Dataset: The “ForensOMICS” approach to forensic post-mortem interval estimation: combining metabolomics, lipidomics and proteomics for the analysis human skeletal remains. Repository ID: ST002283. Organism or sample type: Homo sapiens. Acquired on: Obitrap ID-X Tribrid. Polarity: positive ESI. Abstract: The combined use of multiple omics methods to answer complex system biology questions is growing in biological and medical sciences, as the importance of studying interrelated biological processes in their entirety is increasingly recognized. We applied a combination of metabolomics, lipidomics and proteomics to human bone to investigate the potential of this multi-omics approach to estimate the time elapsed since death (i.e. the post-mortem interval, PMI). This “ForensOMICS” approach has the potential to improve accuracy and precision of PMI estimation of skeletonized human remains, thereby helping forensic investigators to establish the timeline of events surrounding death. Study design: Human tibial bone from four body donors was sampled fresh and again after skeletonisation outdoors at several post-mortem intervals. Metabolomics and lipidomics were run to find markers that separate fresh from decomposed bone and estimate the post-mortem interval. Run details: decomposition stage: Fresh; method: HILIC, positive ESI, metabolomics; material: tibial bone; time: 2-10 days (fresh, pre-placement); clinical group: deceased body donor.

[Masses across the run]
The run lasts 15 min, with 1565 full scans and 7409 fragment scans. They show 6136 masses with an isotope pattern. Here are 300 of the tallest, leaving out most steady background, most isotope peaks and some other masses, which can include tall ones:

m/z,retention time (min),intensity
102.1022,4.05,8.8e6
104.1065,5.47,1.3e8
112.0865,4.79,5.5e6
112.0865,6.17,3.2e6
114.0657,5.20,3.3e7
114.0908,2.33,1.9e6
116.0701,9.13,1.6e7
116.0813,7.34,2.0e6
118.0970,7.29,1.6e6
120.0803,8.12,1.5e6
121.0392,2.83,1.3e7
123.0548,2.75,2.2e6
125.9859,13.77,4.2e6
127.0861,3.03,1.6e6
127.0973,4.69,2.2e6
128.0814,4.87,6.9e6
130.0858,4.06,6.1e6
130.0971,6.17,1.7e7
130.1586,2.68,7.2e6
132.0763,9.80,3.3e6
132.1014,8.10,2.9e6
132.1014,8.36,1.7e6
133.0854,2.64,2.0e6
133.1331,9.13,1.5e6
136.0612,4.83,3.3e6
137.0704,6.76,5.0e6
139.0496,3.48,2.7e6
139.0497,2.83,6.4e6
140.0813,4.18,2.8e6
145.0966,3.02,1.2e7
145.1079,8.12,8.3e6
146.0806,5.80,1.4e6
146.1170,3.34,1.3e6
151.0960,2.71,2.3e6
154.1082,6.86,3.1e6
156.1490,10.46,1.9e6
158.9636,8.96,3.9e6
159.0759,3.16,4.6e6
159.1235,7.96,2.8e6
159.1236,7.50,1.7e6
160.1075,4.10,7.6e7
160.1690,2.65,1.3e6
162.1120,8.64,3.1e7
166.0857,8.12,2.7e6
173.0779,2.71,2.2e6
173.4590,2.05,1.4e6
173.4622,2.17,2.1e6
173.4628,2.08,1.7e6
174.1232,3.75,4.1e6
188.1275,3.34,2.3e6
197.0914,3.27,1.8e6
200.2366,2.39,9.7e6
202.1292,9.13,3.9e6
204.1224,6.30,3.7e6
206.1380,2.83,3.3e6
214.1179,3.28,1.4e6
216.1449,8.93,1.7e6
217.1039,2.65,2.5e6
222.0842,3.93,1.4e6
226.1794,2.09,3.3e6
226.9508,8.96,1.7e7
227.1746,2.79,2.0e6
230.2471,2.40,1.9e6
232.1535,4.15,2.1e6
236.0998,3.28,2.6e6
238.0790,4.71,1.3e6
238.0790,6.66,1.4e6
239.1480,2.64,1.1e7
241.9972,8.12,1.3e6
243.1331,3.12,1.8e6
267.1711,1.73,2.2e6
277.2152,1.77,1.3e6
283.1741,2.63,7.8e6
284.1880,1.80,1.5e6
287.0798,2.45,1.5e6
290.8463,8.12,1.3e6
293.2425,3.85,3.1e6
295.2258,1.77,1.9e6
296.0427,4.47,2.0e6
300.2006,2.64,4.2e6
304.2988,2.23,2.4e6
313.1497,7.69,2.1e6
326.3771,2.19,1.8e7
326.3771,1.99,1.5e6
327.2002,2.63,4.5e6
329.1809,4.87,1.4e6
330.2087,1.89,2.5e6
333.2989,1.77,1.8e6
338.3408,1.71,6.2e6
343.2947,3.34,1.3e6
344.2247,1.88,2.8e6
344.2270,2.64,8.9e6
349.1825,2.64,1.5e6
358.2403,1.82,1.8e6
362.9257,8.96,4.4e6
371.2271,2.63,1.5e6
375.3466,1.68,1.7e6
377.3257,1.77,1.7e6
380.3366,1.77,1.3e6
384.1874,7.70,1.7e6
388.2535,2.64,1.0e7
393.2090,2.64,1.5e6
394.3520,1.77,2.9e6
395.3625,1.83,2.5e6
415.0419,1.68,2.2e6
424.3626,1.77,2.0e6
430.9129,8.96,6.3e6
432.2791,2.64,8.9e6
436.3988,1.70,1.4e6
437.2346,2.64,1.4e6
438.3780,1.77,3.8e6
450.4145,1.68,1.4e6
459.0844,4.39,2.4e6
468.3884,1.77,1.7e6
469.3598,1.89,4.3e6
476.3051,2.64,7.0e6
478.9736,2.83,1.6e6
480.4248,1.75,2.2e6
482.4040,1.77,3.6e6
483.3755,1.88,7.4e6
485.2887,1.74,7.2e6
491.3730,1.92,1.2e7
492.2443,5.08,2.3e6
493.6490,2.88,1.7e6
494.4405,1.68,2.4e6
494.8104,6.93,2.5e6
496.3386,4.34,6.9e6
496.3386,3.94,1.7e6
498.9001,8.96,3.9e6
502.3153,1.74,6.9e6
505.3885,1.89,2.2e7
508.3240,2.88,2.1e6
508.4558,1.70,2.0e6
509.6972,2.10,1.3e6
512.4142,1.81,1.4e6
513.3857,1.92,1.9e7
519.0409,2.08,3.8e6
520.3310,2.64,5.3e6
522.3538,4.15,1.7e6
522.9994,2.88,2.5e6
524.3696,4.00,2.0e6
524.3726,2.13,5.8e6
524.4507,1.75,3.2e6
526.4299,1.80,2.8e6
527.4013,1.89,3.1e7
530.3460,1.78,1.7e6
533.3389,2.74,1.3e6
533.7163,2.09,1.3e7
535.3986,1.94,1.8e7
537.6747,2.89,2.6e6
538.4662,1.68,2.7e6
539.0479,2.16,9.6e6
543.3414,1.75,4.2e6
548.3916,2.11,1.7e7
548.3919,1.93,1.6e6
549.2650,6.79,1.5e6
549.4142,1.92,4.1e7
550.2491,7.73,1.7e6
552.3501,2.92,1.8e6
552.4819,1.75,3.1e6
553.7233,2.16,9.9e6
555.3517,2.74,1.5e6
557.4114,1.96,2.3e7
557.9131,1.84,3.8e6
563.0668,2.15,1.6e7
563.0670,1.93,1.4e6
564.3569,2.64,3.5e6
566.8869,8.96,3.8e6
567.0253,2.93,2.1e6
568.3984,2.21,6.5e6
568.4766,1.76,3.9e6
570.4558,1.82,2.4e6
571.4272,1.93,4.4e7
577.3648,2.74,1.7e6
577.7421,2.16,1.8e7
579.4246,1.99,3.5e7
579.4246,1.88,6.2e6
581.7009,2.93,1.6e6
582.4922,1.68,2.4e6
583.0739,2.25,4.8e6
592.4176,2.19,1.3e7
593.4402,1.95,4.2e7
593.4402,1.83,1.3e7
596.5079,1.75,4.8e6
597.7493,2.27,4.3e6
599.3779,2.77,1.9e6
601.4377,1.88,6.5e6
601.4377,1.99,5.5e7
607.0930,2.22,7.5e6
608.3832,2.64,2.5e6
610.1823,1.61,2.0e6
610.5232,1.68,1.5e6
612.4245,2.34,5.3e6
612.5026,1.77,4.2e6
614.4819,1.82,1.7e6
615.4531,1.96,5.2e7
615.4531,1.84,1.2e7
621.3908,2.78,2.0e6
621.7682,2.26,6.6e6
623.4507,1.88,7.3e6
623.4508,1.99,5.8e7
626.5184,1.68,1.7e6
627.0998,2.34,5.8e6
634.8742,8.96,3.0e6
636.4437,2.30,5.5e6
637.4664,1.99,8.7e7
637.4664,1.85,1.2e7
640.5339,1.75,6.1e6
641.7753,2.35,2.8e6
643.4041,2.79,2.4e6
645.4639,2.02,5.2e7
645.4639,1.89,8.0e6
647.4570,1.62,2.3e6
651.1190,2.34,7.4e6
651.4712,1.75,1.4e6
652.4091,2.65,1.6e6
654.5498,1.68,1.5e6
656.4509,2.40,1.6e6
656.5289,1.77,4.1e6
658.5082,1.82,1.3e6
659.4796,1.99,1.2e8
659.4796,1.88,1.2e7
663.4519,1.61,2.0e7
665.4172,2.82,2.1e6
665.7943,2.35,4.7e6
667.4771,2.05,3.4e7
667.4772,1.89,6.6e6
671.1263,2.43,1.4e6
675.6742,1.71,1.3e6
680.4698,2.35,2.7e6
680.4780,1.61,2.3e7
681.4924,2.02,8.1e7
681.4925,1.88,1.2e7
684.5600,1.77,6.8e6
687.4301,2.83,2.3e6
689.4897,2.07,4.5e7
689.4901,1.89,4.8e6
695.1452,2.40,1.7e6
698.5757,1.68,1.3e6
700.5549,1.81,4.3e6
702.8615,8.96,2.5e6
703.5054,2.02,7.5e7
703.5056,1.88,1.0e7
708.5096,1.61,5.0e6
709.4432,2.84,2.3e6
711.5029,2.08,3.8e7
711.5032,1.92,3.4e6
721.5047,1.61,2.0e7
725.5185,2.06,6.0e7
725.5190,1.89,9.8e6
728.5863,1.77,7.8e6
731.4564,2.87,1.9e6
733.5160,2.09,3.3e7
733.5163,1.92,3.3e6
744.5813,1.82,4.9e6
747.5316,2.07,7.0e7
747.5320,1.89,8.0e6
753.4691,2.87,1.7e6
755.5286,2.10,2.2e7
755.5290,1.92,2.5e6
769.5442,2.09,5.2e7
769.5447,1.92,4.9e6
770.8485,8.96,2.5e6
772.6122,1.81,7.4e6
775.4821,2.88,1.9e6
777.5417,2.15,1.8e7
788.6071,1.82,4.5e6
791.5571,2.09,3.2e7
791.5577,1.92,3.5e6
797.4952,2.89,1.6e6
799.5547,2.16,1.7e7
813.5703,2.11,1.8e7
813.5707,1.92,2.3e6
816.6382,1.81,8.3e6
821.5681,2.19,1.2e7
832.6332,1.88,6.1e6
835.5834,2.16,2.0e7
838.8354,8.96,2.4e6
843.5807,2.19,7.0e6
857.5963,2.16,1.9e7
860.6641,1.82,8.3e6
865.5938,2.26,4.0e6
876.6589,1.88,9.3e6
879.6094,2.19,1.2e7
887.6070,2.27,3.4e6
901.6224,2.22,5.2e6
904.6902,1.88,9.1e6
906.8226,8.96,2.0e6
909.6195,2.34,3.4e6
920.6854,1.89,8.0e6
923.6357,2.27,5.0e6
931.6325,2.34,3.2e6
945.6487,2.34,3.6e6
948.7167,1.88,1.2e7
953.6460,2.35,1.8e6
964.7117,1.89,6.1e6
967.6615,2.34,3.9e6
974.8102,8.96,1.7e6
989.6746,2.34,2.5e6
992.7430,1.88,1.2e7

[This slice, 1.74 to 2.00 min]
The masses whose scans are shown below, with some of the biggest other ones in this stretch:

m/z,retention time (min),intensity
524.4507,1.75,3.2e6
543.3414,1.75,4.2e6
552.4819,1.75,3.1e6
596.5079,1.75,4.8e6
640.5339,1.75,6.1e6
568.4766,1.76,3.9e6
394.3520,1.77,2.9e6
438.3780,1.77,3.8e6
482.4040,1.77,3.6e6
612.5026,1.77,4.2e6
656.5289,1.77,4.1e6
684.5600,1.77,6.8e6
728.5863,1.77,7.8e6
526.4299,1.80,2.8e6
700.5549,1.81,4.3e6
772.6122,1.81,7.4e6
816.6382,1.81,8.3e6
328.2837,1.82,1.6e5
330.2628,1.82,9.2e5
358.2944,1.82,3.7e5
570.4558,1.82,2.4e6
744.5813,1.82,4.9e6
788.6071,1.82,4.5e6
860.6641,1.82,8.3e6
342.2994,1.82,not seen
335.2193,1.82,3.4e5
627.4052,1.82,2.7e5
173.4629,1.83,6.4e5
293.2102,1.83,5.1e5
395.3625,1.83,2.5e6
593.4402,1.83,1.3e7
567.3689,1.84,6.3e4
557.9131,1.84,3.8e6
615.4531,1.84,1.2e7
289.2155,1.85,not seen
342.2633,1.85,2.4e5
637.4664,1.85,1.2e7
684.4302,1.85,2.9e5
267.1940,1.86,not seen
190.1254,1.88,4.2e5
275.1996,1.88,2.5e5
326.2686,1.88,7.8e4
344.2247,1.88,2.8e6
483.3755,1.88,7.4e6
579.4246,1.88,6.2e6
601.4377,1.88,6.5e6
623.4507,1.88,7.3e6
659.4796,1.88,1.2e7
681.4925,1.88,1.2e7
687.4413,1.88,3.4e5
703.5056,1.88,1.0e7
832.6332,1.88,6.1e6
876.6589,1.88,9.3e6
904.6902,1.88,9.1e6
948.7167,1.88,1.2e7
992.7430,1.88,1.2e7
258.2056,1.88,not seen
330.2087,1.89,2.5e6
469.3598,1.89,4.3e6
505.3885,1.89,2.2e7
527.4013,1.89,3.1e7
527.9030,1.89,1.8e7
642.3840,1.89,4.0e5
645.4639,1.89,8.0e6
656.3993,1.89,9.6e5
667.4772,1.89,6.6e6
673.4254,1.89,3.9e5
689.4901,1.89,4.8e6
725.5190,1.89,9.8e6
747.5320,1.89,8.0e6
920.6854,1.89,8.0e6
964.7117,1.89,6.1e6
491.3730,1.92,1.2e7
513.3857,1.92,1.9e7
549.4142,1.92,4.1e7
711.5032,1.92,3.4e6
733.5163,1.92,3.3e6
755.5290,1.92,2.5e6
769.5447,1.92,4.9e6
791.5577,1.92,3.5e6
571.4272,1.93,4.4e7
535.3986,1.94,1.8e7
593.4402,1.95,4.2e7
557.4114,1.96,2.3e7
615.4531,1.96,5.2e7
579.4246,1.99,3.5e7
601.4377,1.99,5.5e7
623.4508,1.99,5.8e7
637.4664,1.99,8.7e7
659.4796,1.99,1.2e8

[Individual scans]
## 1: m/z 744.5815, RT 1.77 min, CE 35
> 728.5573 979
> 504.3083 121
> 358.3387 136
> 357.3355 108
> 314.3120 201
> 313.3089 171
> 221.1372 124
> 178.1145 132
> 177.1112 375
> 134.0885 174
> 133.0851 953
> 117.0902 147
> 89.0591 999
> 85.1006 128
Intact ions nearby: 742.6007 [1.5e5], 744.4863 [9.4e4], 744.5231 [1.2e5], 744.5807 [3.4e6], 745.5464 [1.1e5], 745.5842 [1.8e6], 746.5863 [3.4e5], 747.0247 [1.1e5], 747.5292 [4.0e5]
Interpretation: [M+NH4]+ of C38H78O12; a weak lead is CCCCCCCCCCCCCCCCOCCOCCOCCOCCOCCOCCOCCOCCOCCOCCOCCO or something close to it. Class: Organooxygen compounds.
Peak formulas, by exact mass:
  85.1006 C6H13+
  89.0591 C4H9O2+
  117.0902 C6H13O2+
  133.0851 C6H13O3+
  177.1112 C8H17O4+
  221.1372 C10H21O5+
  313.3089 C20H41O2+
  357.3355 C22H45O3+
Structure candidates for C38H78O12 [M+NH4]+, most likely first:
  CCCCCCCCCCCCCCCCOCCOCCOCCOCCOCCOCCOCCOCCOCCOCCOCCO: 0.30
  other: 0.70

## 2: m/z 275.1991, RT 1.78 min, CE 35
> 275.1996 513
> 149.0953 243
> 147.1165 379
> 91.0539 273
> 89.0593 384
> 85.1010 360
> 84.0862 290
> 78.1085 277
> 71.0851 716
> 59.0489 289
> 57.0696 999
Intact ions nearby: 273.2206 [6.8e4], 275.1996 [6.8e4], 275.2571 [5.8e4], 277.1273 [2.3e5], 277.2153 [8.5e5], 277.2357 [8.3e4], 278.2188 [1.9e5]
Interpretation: Tentative composition C18H27O2+.
Peak formulas, by exact mass:
  57.0696 C4H9+
  59.0489 C3H7O+
  71.0851 C5H11+
  85.1010 C6H13+ (loss of C12H14O2)
  91.0539 C7H7+ (loss of C11H20O2)
  147.1165 C11H15+ (loss of C7H12O2)
  149.0953 C10H13O+ (loss of C8H14O)
  275.1996 C18H27O2+ (precursor)

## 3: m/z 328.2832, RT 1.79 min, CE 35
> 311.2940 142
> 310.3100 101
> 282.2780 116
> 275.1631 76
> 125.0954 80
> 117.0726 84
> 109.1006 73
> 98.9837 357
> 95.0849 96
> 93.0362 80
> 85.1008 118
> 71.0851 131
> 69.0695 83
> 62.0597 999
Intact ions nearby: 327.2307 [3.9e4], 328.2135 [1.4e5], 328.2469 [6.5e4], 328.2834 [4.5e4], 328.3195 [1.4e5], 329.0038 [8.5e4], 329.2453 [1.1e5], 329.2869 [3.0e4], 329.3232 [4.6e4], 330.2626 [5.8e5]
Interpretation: Not annotated. The spectrum may be mixed.

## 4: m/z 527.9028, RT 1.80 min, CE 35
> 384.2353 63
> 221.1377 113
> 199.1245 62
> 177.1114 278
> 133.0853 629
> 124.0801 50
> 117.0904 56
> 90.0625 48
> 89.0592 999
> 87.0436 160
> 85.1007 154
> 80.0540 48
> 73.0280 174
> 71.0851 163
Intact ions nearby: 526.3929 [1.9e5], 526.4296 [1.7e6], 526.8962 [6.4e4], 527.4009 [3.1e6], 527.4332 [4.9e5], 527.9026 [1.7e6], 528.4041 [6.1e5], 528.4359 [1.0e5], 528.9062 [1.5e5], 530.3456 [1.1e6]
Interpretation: No confident match or formula. The spectrum may be mixed.

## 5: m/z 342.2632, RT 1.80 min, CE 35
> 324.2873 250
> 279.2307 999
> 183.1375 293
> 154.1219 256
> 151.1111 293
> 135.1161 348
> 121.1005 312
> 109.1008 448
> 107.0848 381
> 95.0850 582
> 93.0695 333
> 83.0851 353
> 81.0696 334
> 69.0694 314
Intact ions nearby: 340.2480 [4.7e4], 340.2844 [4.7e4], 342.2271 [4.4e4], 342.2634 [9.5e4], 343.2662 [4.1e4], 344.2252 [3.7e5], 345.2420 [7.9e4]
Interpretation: Tentative composition C19H36NO4+.
Peak formulas, by exact mass:
  69.0694 C5H9+
  81.0696 C6H9+
  83.0851 C6H11+
  93.0695 C7H9+
  95.0850 C7H11+
  107.0848 C8H11+
  109.1008 C8H13+
  121.1005 C9H13+
  135.1161 C10H15+
  151.1111 C10H15O+ (loss of C9H21NO3)
  154.1219 C9H16NO+ (loss of C10H20O3)
  183.1375 C11H19O2+ (loss of C8H17NO2)
  279.2307 C18H31O2+ (loss of CH5NO2)

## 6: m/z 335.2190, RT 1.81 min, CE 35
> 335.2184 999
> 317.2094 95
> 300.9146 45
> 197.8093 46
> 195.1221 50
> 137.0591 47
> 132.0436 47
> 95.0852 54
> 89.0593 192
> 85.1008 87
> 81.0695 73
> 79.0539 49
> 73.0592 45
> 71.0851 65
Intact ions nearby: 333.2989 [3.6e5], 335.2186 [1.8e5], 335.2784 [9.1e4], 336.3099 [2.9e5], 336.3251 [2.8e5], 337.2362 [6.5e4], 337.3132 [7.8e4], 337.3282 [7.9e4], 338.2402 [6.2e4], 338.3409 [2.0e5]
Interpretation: Tentative composition C20H31O4+. This scan alone may not settle the call.
Peak formulas, by exact mass:
  71.0851 C5H11+
  79.0539 C6H7+
  81.0695 C6H9+
  85.1008 C6H13+
  95.0852 C7H11+
  137.0591 C8H9O2+ (loss of C12H22O2)
  317.2094 C20H29O3+ (loss of H2O)
  335.2184 C20H31O4+ (precursor)

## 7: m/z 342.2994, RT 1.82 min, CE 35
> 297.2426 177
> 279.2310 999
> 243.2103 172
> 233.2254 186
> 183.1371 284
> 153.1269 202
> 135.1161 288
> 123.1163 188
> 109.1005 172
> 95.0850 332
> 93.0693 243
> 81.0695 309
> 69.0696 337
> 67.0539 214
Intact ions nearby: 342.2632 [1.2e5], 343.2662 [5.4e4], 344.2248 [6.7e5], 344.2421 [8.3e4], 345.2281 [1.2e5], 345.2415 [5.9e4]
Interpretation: Likely formula C20H36O3 ([M+NH4]+, ion C20H40NO3+).
Peak formulas, by exact mass:
  67.0539 C5H7+
  69.0696 C5H9+
  81.0695 C6H9+
  93.0693 C7H9+
  95.0850 C7H11+
  109.1005 C8H13+
  123.1163 C9H15+
  135.1161 C10H15+
  153.1269 C10H17O+ (loss of C10H23NO2)
  183.1371 C11H19O2+ (loss of C9H21NO)
  233.2254 C17H29+
  243.2103 C18H27+
  279.2310 C18H31O2+

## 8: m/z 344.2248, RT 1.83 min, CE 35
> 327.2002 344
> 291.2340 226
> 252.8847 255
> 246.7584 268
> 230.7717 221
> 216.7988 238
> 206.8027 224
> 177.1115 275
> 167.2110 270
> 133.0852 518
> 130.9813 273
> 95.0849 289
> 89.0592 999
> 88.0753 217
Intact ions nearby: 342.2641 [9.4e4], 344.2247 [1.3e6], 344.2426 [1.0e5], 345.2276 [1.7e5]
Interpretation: No annotation.

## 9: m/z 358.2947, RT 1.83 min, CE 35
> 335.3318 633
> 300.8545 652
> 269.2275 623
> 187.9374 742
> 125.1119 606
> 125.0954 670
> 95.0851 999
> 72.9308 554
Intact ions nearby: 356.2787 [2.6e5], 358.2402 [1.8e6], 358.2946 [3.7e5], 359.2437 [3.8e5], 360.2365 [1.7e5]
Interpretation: Tentative composition C20H40NO4+. Some main peaks are unassigned, so the spectrum may be mixed. The spectrum may be mixed.

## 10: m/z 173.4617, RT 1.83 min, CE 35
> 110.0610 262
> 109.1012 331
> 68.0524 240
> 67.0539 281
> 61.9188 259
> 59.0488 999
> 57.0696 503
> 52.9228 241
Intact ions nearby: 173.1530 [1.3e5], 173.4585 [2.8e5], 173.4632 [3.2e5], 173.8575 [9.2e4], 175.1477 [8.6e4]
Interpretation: Not annotated. The spectrum may be mixed.

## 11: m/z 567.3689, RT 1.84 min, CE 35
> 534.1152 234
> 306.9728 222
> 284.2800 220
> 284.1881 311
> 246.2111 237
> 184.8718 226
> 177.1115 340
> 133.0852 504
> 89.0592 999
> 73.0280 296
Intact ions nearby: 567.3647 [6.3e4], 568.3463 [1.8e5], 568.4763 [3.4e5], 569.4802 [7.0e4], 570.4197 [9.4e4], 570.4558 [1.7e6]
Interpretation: Unknown.

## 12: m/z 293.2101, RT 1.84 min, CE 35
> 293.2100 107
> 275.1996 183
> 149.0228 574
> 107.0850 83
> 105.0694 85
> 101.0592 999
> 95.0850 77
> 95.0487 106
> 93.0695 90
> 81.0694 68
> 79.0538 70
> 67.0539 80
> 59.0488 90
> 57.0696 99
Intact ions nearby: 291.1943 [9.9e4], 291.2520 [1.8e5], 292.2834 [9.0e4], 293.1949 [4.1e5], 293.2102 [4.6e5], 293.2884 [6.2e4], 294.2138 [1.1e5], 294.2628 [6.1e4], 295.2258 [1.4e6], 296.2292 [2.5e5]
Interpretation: The ion is C18H29O3+.
Peak formulas, by exact mass:
  57.0696 C4H9+
  59.0488 C3H7O+
  67.0539 C5H7+
  79.0538 C6H7+
  81.0694 C6H9+
  93.0695 C7H9+
  95.0487 C6H7O+ (loss of C12H22O2)
  95.0850 C7H11+ (loss of C11H18O3)
  101.0592 C5H9O2+ (loss of C13H20O)
  105.0694 C8H9+ (loss of C10H20O3)
  107.0850 C8H11+ (loss of C10H18O3)
  275.1996 C18H27O2+ (loss of H2O)
  293.2100 C18H29O3+ (precursor)

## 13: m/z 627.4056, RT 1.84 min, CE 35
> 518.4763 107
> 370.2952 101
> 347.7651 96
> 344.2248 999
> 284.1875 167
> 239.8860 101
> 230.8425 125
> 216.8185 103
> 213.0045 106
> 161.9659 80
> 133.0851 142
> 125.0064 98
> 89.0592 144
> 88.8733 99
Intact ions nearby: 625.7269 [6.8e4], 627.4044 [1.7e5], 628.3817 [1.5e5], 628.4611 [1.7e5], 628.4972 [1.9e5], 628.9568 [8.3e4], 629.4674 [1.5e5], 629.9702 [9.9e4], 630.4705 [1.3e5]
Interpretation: No annotation.

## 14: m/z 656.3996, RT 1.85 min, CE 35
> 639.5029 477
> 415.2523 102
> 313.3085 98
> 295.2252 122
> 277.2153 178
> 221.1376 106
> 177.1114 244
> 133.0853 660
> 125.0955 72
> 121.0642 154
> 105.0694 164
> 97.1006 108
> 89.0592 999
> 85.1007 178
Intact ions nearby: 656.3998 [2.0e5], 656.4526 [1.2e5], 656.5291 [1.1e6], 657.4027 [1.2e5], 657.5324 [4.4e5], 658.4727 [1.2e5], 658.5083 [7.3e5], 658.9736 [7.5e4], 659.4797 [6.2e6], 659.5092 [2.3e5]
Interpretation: Likely formula C34H54O11 ([M+NH4]+, ion C34H58NO11+). This scan alone may not settle the call. The spectrum may be mixed.
Peak formulas, by exact mass:
  85.1007 C6H13+
  89.0592 C4H9O2+
  97.1006 C7H13+
  105.0694 C8H9+
  121.0642 C8H9O+
  125.0955 C8H13O+
  133.0853 C6H13O3+
  177.1114 C8H17O4+
  221.1376 C10H21O5+
  277.2153 C18H29O2+
  295.2252 C18H31O3+
  313.3085 C20H41O2+
  415.2523 C18H39O10+
Structure candidates for C34H54O11 [M+NH4]+, most likely first:
  CC(c1ccccc1)c1ccc(OCCOCCOCCOCCOCCOCCOCCOCCOCCOCCO)cc1 (in silico): 0.07
  CC(c1ccccc1)c1ccccc1OCCOCCOCCOCCOCCOCCOCCOCCOCCOCCO (in silico): 0.03
  other: 0.90

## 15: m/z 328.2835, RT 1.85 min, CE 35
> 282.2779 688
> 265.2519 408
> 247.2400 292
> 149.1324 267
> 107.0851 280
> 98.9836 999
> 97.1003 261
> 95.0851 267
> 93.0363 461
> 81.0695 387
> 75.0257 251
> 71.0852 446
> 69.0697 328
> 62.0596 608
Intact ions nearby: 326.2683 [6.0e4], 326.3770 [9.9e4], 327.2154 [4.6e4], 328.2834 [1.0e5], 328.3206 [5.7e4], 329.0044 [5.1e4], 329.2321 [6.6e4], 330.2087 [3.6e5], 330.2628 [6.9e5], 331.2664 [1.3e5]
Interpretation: Likely formula C19H37NO3 ([M+H]+, ion C19H38NO3+).
Peak formulas, by exact mass:
  62.0596 C2H8NO+
  69.0697 C5H9+
  71.0852 C5H11+
  81.0695 C6H9+
  95.0851 C7H11+
  97.1003 C7H13+
  107.0851 C8H11+
  149.1324 C11H17+
  247.2400 C18H31+
  265.2519 C18H33O+ (loss of CH5NO2)
  282.2779 C18H36NO+ (loss of CH2O2)

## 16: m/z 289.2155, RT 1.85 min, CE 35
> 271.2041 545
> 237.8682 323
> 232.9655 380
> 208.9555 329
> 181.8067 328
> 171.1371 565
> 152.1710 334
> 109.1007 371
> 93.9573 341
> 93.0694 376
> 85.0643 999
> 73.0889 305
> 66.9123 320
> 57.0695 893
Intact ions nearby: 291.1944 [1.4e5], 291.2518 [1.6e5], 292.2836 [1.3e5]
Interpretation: The ion is C19H29O2+.
Peak formulas, by exact mass:
  57.0695 C4H9+
  85.0643 C5H9O+
  93.0694 C7H9+ (loss of C12H20O2)
  109.1007 C8H13+ (loss of C11H16O2)
  171.1371 C10H19O2+ (loss of C9H10)
  271.2041 C19H27O+ (loss of H2O)

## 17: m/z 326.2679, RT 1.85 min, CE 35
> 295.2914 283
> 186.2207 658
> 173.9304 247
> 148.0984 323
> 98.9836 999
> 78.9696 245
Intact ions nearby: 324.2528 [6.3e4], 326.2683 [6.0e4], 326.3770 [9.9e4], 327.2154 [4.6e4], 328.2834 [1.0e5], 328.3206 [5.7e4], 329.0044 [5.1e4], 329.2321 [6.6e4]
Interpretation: Tentative composition C19H36NO3+. This scan alone may not settle the call. The spectrum may be mixed.

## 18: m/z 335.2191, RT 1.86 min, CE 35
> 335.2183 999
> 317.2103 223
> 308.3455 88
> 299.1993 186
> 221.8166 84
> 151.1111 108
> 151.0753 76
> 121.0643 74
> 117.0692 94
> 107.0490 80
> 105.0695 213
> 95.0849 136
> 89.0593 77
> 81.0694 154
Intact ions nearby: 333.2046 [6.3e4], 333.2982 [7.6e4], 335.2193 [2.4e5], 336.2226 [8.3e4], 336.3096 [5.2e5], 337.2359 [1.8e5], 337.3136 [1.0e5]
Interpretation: Likely formula C20H30O4 ([M+H]+, ion C20H31O4+). This scan alone may not settle the call.
Peak formulas, by exact mass:
  81.0694 C6H9+
  95.0849 C7H11+
  105.0695 C8H9+
  107.0490 C7H7O+
  117.0692 C9H9+
  121.0643 C8H9O+
  151.0753 C9H11O2+ (loss of C11H20O2)
  151.1111 C10H15O+ (loss of C10H16O3)
  299.1993 C20H27O2+ (loss of 2 H2O)
  317.2103 C20H29O3+ (loss of H2O)
  335.2183 C20H31O4+ (precursor)

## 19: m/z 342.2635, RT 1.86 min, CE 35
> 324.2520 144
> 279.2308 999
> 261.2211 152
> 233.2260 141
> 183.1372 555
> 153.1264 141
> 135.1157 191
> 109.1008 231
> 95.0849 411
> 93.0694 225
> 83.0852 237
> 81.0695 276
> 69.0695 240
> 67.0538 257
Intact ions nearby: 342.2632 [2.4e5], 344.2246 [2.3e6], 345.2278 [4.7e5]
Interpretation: The ion is C19H36NO4+.
Peak formulas, by exact mass:
  67.0538 C5H7+
  69.0695 C5H9+
  81.0695 C6H9+
  83.0852 C6H11+
  93.0694 C7H9+
  95.0849 C7H11+
  109.1008 C8H13+
  135.1157 C10H15+
  153.1264 C10H17O+ (loss of C9H19NO3)
  183.1372 C11H19O2+ (loss of C8H17NO2)
  233.2260 C17H29+ (loss of C2H7NO4)
  279.2308 C18H31O2+ (loss of CH5NO2)
  324.2520 C19H34NO3+ (loss of H2O)

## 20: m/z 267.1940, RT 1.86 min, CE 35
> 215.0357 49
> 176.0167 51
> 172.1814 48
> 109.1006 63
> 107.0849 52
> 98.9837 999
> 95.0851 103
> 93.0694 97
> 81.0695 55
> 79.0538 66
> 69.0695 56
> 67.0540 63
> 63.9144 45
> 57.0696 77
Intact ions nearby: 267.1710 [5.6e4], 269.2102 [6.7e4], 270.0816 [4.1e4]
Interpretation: The ion is C16H27O3+. This scan alone may not settle the call. Some main peaks are unassigned, so the spectrum may be mixed.

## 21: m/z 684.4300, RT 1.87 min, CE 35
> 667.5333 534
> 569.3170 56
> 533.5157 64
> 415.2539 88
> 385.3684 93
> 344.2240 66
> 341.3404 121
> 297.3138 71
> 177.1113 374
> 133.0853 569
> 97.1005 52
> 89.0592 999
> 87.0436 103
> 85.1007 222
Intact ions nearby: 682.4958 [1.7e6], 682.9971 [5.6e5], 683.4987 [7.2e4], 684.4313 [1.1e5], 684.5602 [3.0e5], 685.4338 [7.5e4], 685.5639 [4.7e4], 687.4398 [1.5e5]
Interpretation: No annotation. The spectrum may be mixed.

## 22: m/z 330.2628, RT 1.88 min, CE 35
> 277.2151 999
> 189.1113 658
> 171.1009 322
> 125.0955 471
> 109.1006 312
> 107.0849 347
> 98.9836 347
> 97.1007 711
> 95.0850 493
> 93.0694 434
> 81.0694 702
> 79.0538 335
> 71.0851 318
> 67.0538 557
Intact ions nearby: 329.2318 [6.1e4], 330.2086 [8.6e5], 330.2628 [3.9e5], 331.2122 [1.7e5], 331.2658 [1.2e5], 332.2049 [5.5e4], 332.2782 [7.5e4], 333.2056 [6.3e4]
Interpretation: Likely formula C18H32O4 ([M+NH4]+, ion C18H36NO4+).
Peak formulas, by exact mass:
  67.0538 C5H7+
  71.0851 C5H11+
  79.0538 C6H7+
  81.0694 C6H9+
  93.0694 C7H9+
  95.0850 C7H11+
  97.1007 C7H13+
  107.0849 C8H11+
  109.1006 C8H13+
  125.0955 C8H13O+
  171.1009 C9H15O3+ (loss of C9H21NO)
  189.1113 C9H17O4+ (loss of C9H19N)
  277.2151 C18H29O2+ (loss of 2 H2O + NH3)

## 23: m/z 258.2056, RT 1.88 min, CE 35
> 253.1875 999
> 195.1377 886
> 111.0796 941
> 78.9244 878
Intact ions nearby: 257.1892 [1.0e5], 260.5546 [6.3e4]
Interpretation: The ion is C14H28NO3+. This scan alone may not settle the call.

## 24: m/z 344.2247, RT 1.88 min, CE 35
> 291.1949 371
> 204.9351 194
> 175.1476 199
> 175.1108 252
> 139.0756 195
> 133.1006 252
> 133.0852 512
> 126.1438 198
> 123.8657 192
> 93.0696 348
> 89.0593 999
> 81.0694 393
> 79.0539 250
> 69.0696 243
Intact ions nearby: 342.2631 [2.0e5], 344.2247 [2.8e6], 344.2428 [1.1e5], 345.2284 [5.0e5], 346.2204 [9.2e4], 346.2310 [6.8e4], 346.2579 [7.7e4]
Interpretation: No confident match or formula.

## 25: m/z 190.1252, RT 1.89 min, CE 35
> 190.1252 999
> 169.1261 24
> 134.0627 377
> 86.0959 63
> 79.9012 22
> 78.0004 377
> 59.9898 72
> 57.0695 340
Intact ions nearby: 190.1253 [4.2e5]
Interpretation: Likely formula C9H19NOS ([M+H]+, ion C9H20NOS+).
Peak formulas, by exact mass:
  57.0695 C4H9+ (loss of C5H11NOS)
  59.9898 CH2NS+ (loss of C8H18O)
  78.0004 CH4NOS+ (loss of C8H16)
  86.0959 C5H12N+ (loss of C4H8OS)
  134.0627 C5H12NOS+ (loss of C4H8)
  190.1252 C9H20NOS+ (precursor)

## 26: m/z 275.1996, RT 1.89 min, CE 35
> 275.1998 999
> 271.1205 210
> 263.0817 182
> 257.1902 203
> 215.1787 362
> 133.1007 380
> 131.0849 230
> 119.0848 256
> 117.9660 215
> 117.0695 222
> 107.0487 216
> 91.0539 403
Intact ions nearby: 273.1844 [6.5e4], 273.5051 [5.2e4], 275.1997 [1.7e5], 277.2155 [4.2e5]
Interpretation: The ion is C18H27O2+.
Peak formulas, by exact mass:
  91.0539 C7H7+ (loss of C11H20O2)
  107.0487 C7H7O+ (loss of C11H20O)
  117.0695 C9H9+ (loss of C9H18O2)
  119.0848 C9H11+ (loss of C9H16O2)
  131.0849 C10H11+ (loss of C8H16O2)
  133.1007 C10H13+ (loss of C8H14O2)
  215.1787 C16H23+ (loss of C2H4O2)
  275.1998 C18H27O2+ (precursor)

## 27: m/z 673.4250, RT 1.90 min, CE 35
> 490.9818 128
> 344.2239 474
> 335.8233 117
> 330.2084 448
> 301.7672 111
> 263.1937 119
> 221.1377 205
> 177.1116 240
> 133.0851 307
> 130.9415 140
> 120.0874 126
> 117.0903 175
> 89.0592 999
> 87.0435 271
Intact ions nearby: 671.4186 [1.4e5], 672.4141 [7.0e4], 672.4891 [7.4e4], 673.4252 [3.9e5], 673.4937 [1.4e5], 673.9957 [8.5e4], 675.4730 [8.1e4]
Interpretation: The ion is C34H61N2O11+. Another ion of the same compound would help confirm this.
Peak formulas, by exact mass:
  87.0435 C4H7O2+
  89.0592 C4H9O2+
  117.0903 C6H13O2+
  133.0851 C6H13O3+
  177.1116 C8H17O4+
  221.1377 C10H21O5+
  330.2084 C23H26N2+•
  344.2239 C24H28N2+•

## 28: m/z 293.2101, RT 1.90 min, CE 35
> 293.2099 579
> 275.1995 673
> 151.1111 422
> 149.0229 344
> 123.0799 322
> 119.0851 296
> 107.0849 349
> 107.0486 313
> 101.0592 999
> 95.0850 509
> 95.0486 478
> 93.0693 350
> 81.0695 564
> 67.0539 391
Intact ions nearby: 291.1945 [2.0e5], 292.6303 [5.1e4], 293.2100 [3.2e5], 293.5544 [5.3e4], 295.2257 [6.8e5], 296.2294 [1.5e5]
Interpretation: The ion is C18H29O3+. Class: Fatty Acyls.
Peak formulas, by exact mass:
  67.0539 C5H7+
  81.0695 C6H9+
  93.0693 C7H9+
  95.0486 C6H7O+ (loss of C12H22O2)
  95.0850 C7H11+ (loss of C11H18O3)
  101.0592 C5H9O2+ (loss of C13H20O)
  107.0486 C7H7O+ (loss of C11H22O2)
  107.0849 C8H11+ (loss of C10H18O3)
  119.0851 C9H11+ (loss of C9H18O3)
  123.0799 C8H11O+ (loss of C10H18O2)
  151.1111 C10H15O+ (loss of C8H14O2)
  275.1995 C18H27O2+ (loss of H2O)
  293.2099 C18H29O3+ (precursor)

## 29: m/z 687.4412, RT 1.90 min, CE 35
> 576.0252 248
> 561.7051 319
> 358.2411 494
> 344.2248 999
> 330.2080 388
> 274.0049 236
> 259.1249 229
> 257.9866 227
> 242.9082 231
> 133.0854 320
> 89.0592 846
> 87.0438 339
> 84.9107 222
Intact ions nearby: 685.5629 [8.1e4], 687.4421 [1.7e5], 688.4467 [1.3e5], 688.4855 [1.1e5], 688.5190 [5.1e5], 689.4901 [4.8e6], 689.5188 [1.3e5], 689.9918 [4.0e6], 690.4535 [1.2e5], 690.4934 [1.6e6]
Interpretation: Possibly a dimer of the ion at 344.2248.

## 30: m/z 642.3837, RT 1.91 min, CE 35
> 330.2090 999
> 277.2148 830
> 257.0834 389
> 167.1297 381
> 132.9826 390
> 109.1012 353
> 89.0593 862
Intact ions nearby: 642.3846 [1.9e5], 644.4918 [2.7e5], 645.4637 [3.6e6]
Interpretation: Tentative composition C30H58NO13+. What was isolated is the M+2 isotope of that ion.

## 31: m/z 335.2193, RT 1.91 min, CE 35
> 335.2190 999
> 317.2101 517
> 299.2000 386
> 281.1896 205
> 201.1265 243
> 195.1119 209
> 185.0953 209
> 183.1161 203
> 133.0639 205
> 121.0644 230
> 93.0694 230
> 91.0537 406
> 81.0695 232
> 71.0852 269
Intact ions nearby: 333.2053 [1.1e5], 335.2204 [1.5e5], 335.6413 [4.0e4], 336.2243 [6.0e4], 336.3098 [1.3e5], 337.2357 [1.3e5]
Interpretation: Comes out with scan 22, and the two masses fit one molecule, C18H32O4, as [M+NH4]+ there and [M+Na]+ here. So this ion is probably C18H32NaO4+.

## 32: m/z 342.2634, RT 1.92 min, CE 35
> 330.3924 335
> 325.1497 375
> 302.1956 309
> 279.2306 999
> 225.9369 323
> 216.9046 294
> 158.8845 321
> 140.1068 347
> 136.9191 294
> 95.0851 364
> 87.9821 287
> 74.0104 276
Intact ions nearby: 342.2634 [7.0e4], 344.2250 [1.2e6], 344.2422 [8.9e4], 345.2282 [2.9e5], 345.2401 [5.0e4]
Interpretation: Tentative composition C19H36NO4+. Some main peaks are unassigned, so the spectrum may be mixed.

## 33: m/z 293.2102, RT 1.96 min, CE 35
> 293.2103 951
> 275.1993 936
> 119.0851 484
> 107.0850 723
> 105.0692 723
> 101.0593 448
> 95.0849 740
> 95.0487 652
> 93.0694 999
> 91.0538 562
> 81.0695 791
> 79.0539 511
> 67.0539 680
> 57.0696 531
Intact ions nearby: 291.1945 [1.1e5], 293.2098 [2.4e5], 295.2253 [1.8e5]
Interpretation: The ion is C18H29O3+.
Peak formulas, by exact mass:
  57.0696 C4H9+
  67.0539 C5H7+
  79.0539 C6H7+
  81.0695 C6H9+
  91.0538 C7H7+
  93.0694 C7H9+
  95.0487 C6H7O+ (loss of C12H22O2)
  95.0849 C7H11+ (loss of C11H18O3)
  101.0593 C5H9O2+ (loss of C13H20O)
  105.0692 C8H9+ (loss of C10H20O3)
  107.0850 C8H11+ (loss of C10H18O3)
  119.0851 C9H11+ (loss of C9H18O3)
  275.1993 C18H27O2+ (loss of H2O)
  293.2103 C18H29O3+ (precursor)

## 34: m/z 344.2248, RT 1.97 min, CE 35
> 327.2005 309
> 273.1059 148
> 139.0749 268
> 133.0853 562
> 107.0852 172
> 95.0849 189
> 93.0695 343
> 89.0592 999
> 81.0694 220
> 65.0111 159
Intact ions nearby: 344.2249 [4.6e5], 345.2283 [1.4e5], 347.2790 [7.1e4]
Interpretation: Unassigned.

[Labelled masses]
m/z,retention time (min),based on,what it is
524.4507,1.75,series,"probably an ethoxylated polymer, in a series 44.026 Da apart in neutral mass"
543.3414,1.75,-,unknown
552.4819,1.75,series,"probably an ethoxylated polymer, in a series 44.026 Da apart in neutral mass"
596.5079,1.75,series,"probably an ethoxylated polymer, in a series 44.026 Da apart in neutral mass"
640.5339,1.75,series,"probably an ethoxylated polymer, in a series 44.026 Da apart in neutral mass"
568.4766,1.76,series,"probably an ethoxylated polymer, in a series 44.026 Da apart in neutral mass"
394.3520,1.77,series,"probably an ethoxylated polymer, in a series 44.026 Da apart in neutral mass"
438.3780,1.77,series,"probably an ethoxylated polymer, in a series 44.026 Da apart in neutral mass"
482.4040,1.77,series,"probably an ethoxylated polymer, in a series 44.026 Da apart in neutral mass"
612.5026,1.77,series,"probably an ethoxylated polymer, in a series 44.026 Da apart in neutral mass"
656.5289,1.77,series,"probably an ethoxylated polymer, in a series 44.026 Da apart in neutral mass"
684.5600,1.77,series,"probably an ethoxylated polymer, in a series 44.026 Da apart in neutral mass"
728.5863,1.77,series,"probably an ethoxylated polymer, in a series 44.026 Da apart in neutral mass"
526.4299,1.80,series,"probably an ethoxylated polymer, in a series 44.026 Da apart in neutral mass"
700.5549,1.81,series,"probably an ethoxylated polymer, in a series 44.026 Da apart in neutral mass"
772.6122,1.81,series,"probably an ethoxylated polymer, in a series 44.026 Da apart in neutral mass"
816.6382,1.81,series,"probably an ethoxylated polymer, in a series 44.026 Da apart in neutral mass"
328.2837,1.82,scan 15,probably C19H37NO3 [M+H]+
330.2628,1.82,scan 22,probably C18H32O4 [M+NH4]+
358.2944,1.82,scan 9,tentatively C20H40NO4+ (the spectrum may be mixed)
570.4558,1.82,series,"probably an ethoxylated polymer, in a series 44.026 Da apart in neutral mass"
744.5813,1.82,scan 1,"tentatively CCCCCCCCCCCCCCCCOCCOCCOCCOCCOCCOCCOCCOCCOCCOCCOCCO or an isomer, C38H78O12 [M+NH4]+, usually a lab contaminant"
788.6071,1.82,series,"probably an ethoxylated polymer, in a series 44.026 Da apart in neutral mass"
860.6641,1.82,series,"probably an ethoxylated polymer, in a series 44.026 Da apart in neutral mass"
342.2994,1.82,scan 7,"probably C20H36O3 [M+NH4]+ (not in the survey scan, so doubtful)"
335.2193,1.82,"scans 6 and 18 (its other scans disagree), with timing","probably C20H30O4 [M+H]+, though it may just be [M+Na]+ of the molecule that gives 330.2628 (C18H32O4)"
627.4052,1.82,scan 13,unknown
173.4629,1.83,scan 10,unknown
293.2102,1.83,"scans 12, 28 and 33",C18H29O3+
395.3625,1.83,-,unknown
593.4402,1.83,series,"probably an ethoxylated polymer, in a series 44.026 Da apart in neutral mass"
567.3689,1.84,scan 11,unknown
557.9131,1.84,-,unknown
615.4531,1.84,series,"probably an ethoxylated polymer, in a series 44.026 Da apart in neutral mass"
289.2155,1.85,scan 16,"C19H29O2+ (not in the survey scan, so doubtful)"
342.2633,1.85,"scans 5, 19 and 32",tentatively C19H36NO4+
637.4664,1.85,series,"probably an ethoxylated polymer, in a series 44.026 Da apart in neutral mass"
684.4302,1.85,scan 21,unknown
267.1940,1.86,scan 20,"probably C16H27O3+ (the spectrum may be mixed) (not in the survey scan, so doubtful)"
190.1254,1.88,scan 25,probably C9H19NOS [M+H]+
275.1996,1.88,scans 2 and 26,tentatively C18H27O2+
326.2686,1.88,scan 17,tentatively C19H36NO3+ (the spectrum may be mixed)
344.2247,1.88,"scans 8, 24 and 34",unknown
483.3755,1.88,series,"probably an ethoxylated polymer, in a series 44.026 Da apart in neutral mass"
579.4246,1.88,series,"probably an ethoxylated polymer, in a series 44.026 Da apart in neutral mass"
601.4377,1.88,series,"probably an ethoxylated polymer, in a series 44.026 Da apart in neutral mass"
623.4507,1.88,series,"probably an ethoxylated polymer, in a series 44.026 Da apart in neutral mass"
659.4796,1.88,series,"probably an ethoxylated polymer, in a series 44.026 Da apart in neutral mass"
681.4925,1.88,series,"probably an ethoxylated polymer, in a series 44.026 Da apart in neutral mass"
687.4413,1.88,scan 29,unknown
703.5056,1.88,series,"probably an ethoxylated polymer, in a series 44.026 Da apart in neutral mass"
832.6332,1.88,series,"probably an ethoxylated polymer, in a series 44.026 Da apart in neutral mass"
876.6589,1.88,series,"probably an ethoxylated polymer, in a series 44.026 Da apart in neutral mass"
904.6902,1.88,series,"probably an ethoxylated polymer, in a series 44.026 Da apart in neutral mass"
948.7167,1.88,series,"probably an ethoxylated polymer, in a series 44.026 Da apart in neutral mass"
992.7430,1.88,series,"probably an ethoxylated polymer, in a series 44.026 Da apart in neutral mass"
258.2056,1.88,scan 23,"probably C14H28NO3+ (not in the survey scan, so doubtful)"
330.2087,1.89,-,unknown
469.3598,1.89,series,"probably an ethoxylated polymer, in a series 44.026 Da apart in neutral mass"
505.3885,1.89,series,"probably an ethoxylated polymer, in a series 44.026 Da apart in neutral mass"
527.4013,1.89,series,"probably an ethoxylated polymer, in a series 44.026 Da apart in neutral mass"
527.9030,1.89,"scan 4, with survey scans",probably an isotope peak of 527.4013
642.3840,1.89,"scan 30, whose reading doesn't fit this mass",unknown
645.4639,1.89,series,"probably an ethoxylated polymer, in a series 44.026 Da apart in neutral mass"
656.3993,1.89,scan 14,"probably C34H54O11 [M+NH4]+ (the spectrum may be mixed), in a PEG-type series, so probably a contaminant"
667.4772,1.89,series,"probably an ethoxylated polymer, in a series 44.026 Da apart in neutral mass"
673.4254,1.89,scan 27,probably C34H61N2O11+
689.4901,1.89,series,"probably an ethoxylated polymer, in a series 44.026 Da apart in neutral mass"
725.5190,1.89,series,"probably an ethoxylated polymer, in a series 44.026 Da apart in neutral mass"
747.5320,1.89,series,"probably an ethoxylated polymer, in a series 44.026 Da apart in neutral mass"
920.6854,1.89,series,"probably an ethoxylated polymer, in a series 44.026 Da apart in neutral mass"
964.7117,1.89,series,"probably an ethoxylated polymer, in a series 44.026 Da apart in neutral mass"
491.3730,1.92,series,"probably an ethoxylated polymer, in a series 44.026 Da apart in neutral mass"
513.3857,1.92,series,"probably an ethoxylated polymer, in a series 44.026 Da apart in neutral mass"
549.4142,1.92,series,"probably an ethoxylated polymer, in a series 44.026 Da apart in neutral mass"
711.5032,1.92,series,"probably an ethoxylated polymer, in a series 44.026 Da apart in neutral mass"
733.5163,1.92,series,"probably an ethoxylated polymer, in a series 44.026 Da apart in neutral mass"
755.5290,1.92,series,"probably an ethoxylated polymer, in a series 44.026 Da apart in neutral mass"
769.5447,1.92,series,"probably an ethoxylated polymer, in a series 44.026 Da apart in neutral mass"
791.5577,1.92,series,"probably an ethoxylated polymer, in a series 44.026 Da apart in neutral mass"
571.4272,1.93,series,"probably an ethoxylated polymer, in a series 44.026 Da apart in neutral mass"
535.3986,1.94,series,"probably an ethoxylated polymer, in a series 44.026 Da apart in neutral mass"
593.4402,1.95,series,"probably an ethoxylated polymer, in a series 44.026 Da apart in neutral mass"
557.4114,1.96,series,"probably an ethoxylated polymer, in a series 44.026 Da apart in neutral mass"
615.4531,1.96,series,"probably an ethoxylated polymer, in a series 44.026 Da apart in neutral mass"
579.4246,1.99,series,"probably an ethoxylated polymer, in a series 44.026 Da apart in neutral mass"
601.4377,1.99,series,"probably an ethoxylated polymer, in a series 44.026 Da apart in neutral mass"
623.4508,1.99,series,"probably an ethoxylated polymer, in a series 44.026 Da apart in neutral mass"
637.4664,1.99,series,"probably an ethoxylated polymer, in a series 44.026 Da apart in neutral mass"
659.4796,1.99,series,"probably an ethoxylated polymer, in a series 44.026 Da apart in neutral mass"